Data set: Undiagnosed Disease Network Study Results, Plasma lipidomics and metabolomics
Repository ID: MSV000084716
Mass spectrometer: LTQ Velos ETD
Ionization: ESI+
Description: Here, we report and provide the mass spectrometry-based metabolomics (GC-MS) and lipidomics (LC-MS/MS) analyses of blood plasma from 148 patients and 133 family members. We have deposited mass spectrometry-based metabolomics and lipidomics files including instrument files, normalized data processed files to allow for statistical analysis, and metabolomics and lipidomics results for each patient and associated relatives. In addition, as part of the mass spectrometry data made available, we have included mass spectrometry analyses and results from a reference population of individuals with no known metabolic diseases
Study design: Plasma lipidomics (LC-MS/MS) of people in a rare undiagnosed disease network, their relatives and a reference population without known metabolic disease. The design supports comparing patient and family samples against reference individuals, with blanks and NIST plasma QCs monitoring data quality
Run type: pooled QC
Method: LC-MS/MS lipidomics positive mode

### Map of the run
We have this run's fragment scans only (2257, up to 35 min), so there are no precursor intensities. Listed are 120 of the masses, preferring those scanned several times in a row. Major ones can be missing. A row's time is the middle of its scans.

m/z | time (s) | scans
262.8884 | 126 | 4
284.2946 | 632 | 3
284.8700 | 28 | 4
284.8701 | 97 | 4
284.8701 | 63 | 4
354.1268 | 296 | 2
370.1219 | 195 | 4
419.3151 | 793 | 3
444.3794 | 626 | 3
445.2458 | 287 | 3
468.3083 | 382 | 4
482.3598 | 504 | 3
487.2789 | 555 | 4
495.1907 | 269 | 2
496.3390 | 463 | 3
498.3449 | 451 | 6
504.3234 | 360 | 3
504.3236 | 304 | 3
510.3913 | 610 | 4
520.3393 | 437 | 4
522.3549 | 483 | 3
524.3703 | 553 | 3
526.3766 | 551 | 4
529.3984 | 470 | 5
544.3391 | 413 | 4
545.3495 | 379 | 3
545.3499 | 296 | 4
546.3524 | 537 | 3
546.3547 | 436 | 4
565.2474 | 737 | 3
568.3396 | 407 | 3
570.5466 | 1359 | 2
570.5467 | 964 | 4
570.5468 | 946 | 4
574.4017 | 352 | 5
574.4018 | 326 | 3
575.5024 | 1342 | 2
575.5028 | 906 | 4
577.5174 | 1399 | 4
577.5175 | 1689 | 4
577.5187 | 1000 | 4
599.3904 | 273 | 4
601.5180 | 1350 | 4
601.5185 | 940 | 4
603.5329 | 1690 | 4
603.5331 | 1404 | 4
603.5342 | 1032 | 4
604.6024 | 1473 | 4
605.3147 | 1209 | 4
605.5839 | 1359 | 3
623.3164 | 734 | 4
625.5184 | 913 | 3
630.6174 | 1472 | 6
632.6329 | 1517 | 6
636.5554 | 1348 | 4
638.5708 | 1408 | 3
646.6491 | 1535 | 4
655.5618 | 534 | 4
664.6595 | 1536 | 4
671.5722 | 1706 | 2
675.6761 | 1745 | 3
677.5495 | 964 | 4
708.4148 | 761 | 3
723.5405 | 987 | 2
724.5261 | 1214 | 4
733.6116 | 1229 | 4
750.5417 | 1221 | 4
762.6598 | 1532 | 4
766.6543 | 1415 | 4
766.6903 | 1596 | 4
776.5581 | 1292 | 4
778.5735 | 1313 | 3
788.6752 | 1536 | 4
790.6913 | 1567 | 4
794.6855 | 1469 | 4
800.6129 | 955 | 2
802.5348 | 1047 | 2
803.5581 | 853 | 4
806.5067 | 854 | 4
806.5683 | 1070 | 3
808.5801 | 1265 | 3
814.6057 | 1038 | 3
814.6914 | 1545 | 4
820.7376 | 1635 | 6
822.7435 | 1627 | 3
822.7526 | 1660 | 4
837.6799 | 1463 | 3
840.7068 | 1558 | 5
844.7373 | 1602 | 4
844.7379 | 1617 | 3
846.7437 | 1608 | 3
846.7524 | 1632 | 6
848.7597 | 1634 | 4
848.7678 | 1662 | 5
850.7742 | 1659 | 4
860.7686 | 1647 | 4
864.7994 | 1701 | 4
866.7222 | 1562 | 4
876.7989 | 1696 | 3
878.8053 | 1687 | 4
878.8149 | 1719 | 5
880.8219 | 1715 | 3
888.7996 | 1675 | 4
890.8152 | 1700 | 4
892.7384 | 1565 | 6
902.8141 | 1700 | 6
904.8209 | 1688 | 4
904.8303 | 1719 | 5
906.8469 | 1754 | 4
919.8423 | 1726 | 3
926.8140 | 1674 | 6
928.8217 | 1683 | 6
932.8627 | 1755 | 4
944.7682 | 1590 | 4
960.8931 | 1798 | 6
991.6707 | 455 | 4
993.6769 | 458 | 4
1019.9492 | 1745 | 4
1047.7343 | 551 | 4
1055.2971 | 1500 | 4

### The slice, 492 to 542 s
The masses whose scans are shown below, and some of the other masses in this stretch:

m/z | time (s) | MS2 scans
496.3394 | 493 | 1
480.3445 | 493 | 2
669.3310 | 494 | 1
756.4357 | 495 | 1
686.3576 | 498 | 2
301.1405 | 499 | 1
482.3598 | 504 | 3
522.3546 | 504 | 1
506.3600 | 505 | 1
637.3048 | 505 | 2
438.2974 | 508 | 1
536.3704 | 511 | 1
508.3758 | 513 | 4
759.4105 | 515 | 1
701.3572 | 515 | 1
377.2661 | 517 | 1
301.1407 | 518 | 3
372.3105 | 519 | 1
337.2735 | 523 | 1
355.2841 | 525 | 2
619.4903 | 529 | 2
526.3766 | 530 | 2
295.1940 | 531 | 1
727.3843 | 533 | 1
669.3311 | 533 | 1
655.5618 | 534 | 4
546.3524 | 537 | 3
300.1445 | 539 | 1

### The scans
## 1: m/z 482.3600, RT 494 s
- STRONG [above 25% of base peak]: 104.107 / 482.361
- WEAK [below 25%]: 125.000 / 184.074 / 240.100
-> Probably LPC O-16:0, C24H52NO6P, as [M+H]+.
Peaks:
104.107 = C5H14NO+
125.000 = C2H6O4P+
184.074 = C5H15NO4P+
482.361 = C24H53NO6P+ precursor

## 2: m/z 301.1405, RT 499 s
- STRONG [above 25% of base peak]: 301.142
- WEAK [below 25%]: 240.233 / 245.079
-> Composition C16H22NaO4+; not identified further. Another ion of the same compound would help confirm this.

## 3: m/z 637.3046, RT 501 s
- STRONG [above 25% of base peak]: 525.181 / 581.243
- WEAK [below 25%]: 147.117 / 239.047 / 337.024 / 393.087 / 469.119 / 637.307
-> Mass differences fit C4H8 to 581.243. Candidate ion formulas, none certain: C29H49O15+ 0.73. The first would be C29H48O15 as [M+H]+. Under C29H49O15+: assigned ions: 581.243 C25H41O15+, 525.181 C21H33O15+, 393.087 C11H21O15+.

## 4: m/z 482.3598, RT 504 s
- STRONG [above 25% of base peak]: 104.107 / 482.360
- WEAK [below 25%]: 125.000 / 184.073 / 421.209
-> Probably LPC O-16:0, C24H52NO6P, as [M+H]+.
Peaks:
104.107 = C5H14NO+
184.073 = C5H15NO4P+
482.360 = C24H53NO6P+ precursor

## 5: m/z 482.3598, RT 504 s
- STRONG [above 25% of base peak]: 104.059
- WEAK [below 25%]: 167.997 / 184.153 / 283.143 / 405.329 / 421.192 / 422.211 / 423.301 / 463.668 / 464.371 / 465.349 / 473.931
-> Composition C24H53NO6P+; not identified further. This scan alone may not settle the call.

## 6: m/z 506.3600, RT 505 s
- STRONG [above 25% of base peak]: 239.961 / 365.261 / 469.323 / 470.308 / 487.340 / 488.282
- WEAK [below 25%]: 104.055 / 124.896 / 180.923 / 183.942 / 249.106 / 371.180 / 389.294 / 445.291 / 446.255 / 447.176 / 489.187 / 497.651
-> Composition C26H53NO6P+; not identified further. This scan alone may not settle the call. Some main peaks are unassigned, so the spectrum may be mixed.

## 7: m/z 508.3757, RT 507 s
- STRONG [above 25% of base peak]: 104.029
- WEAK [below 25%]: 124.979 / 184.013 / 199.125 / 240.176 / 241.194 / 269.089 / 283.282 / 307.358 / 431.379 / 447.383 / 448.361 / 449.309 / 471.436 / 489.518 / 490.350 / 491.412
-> Best ion formula, uncertain: C26H55NO6P+. Some main peaks are unassigned, so the spectrum may be mixed.

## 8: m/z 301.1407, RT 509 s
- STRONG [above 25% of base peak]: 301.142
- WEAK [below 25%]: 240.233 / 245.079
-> Best ion formula, uncertain: C16H22NaO4+. This scan alone may not settle the call.

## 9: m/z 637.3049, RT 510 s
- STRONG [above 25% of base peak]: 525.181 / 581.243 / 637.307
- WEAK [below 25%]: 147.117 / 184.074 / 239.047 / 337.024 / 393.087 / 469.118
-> Mass differences fit C4H8 to 581.243. Candidate ion formulas, none certain: C29H49O15+ 0.78. The first would be C29H48O15 as [M+H]+. Under C29H49O15+: fragments: 581.243 C25H41O15+, 525.181 C21H33O15+, 469.118 C17H25O15+, 393.087 C11H21O15+.

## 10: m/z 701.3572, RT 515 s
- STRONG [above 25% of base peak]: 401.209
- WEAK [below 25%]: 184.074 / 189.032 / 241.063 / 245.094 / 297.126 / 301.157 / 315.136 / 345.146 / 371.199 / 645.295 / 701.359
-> Best ion formula, uncertain: C35H59O10P2+.
Peaks:
189.032 = C7H10O4P+
241.063 = C11H14O4P+
245.094 = C11H18O4P+
401.209 = C20H34O6P+
701.359 = C35H59O10P2+ precursor

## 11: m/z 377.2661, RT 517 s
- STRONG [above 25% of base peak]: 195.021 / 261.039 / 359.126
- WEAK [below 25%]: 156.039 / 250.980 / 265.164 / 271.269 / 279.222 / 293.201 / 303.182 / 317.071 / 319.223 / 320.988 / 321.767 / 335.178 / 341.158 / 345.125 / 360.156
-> Best ion formula, uncertain: C21H38NaO4+. Another ion of the same compound would help confirm this. Some main peaks are unassigned, so the spectrum may be mixed.

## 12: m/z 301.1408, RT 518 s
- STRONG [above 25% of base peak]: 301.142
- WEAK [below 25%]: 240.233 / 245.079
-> Best ion formula, uncertain: C16H22NaO4+. This scan alone may not settle the call.

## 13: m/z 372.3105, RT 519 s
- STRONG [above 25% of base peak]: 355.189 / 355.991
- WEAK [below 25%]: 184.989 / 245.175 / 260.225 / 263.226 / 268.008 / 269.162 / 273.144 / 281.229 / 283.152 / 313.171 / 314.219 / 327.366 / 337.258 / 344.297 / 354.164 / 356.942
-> Best ion formula, uncertain: C21H42NO4+. Some main peaks are unassigned, so the spectrum may be mixed.

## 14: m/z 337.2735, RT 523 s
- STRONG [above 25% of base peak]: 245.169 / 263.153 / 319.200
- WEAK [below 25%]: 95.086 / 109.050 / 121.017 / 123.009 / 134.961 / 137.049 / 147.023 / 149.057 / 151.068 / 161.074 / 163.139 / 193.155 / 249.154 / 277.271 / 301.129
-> Composition C21H37O3+; not identified further. This scan alone may not settle the call. Some main peaks are unassigned, so the spectrum may be mixed.

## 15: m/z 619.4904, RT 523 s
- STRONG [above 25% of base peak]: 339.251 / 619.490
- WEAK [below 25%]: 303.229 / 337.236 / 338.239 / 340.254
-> Best ion formula, uncertain: C36H68NaO6+.
Peaks:
337.236 = C18H34NaO4+
339.251 = C18H36NaO4+
619.490 = C36H68NaO6+ precursor

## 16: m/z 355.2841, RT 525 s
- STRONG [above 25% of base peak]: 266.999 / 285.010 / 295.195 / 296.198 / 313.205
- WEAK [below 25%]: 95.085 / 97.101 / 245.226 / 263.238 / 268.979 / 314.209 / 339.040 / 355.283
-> Composition C21H39O4+; not identified further. This scan alone may not settle the call.

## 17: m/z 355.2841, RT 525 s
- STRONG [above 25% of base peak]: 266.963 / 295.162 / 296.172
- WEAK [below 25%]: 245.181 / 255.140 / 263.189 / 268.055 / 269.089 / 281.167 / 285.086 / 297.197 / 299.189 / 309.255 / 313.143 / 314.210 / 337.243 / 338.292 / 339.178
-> Best ion formula, uncertain: C21H39O4+. This scan alone may not settle the call. Some main peaks are unassigned, so the spectrum may be mixed.

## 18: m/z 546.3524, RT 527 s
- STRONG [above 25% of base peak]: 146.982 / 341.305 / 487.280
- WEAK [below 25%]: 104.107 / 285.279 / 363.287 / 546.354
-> Probably LPC 18:0, C26H54NO7P, as [M+Na]+.
Peaks:
146.982 = C2H5NaO4P+
341.305 = C21H41O3+
487.280 = C23H45NaO7P+ loss of C3H9N
546.354 = C26H54NNaO7P+ precursor

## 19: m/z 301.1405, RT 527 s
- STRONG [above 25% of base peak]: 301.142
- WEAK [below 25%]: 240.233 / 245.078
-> Best ion formula, uncertain: C16H22NaO4+. This scan alone may not settle the call.

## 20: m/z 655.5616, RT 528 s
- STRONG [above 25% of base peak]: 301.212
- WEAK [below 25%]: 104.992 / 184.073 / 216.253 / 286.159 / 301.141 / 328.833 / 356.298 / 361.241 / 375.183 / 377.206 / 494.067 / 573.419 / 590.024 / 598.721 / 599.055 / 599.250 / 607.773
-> Best ion formula, uncertain: C38H75N2O6+. This scan alone may not settle the call.
Peaks:
301.212 = C15H29N2O4+

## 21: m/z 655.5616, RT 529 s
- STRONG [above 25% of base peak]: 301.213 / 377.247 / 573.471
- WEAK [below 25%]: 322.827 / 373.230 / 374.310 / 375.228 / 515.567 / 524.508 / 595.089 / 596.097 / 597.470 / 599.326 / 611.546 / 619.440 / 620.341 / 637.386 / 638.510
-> Best ion formula, uncertain: C38H75N2O6+. This scan alone may not settle the call.

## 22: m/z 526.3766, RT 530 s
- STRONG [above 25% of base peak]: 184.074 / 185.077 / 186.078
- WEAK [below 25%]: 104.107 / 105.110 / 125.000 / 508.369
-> Composition C26H55NO7P+; not identified further. Class: Glycerophospholipids. What was isolated is the M+2 isotope of that ion.

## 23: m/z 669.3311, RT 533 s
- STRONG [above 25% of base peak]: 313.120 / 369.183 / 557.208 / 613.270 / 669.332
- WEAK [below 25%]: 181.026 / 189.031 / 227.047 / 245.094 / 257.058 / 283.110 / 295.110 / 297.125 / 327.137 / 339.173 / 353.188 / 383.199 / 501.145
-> Mass differences fit C4H8 to 613.270. Candidate ion formulas, none certain: C34H55O9P2+ 0.15.

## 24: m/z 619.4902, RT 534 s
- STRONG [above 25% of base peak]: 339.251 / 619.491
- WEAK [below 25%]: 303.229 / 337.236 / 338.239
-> Best ion formula, uncertain: C36H68NaO6+. This scan alone may not settle the call.
Peaks:
337.236 = C18H34NaO4+
339.251 = C18H36NaO4+
619.491 = C36H68NaO6+ precursor

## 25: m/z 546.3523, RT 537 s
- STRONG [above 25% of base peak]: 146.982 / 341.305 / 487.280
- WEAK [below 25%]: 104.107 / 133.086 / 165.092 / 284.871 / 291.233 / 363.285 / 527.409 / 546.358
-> Tentatively the lipid LPC 18:0 (C26H54NO7P, [M+Na]+).
Peaks:
104.107 = C5H14NO+
146.982 = C2H5NaO4P+
341.305 = C21H41O3+
487.280 = C23H45NaO7P+ loss of C3H9N
546.358 = C26H54NNaO7P+ precursor

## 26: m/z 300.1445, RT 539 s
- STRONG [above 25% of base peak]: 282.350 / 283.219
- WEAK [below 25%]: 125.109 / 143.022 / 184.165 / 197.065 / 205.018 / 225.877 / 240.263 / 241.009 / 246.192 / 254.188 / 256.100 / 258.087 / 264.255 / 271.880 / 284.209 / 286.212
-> Best ion formula, uncertain: C15H18N5O2+. This scan alone may not settle the call. Some main peaks are unassigned, so the spectrum may be mixed.

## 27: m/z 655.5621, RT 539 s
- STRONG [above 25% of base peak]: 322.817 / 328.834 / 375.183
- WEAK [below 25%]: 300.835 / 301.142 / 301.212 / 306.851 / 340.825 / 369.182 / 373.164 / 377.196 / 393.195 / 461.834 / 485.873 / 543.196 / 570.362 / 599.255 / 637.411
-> Best ion formula, uncertain: C38H75N2O6+. This scan alone may not settle the call.

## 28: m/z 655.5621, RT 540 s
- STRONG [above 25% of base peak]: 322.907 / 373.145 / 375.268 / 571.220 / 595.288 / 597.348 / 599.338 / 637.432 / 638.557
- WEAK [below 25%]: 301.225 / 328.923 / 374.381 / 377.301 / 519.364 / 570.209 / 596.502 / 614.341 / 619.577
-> Best ion formula, uncertain: C38H75N2O6+. This scan alone may not settle the call. Some main peaks are unassigned, so the spectrum may be mixed.

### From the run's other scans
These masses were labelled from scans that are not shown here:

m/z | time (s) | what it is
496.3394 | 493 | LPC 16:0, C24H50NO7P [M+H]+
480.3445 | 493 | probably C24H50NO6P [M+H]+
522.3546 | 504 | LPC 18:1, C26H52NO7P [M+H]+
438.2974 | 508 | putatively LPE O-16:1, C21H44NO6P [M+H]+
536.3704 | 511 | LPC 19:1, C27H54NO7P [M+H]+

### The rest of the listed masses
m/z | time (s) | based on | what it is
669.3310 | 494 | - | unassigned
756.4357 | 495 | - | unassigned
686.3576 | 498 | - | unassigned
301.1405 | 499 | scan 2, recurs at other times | probably C16H22NaO4+ (perhaps background, or a peak's tail)
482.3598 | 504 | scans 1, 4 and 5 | likely LPC O-16:0, C24H52NO6P [M+H]+
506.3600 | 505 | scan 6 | probably C26H53NO6P+ (the spectrum may be mixed)
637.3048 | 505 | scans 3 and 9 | unassigned
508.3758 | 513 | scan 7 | tentatively C26H55NO6P+ (the spectrum may be mixed)
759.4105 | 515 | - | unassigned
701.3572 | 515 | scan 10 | tentatively C35H59O10P2+
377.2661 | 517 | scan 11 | tentatively C21H38NaO4+ (the spectrum may be mixed)
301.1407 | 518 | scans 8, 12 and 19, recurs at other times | tentatively C16H22NaO4+ (perhaps background, or a peak's tail)
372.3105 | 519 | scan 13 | tentatively C21H42NO4+ (the spectrum may be mixed)
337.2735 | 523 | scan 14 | probably C21H37O3+ (the spectrum may be mixed)
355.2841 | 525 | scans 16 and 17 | probably C21H39O4+
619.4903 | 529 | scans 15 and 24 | tentatively C36H68NaO6+
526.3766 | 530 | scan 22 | perhaps an isotope peak of C26H55NO7P+
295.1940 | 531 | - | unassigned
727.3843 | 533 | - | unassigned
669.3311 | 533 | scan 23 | unassigned
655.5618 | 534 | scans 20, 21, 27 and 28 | tentatively C38H75N2O6+
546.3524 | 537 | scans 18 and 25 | likely LPC 18:0, C26H54NO7P [M+Na]+
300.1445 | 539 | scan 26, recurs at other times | tentatively C15H18N5O2+ (the spectrum may be mixed) (perhaps background, or a peak's tail)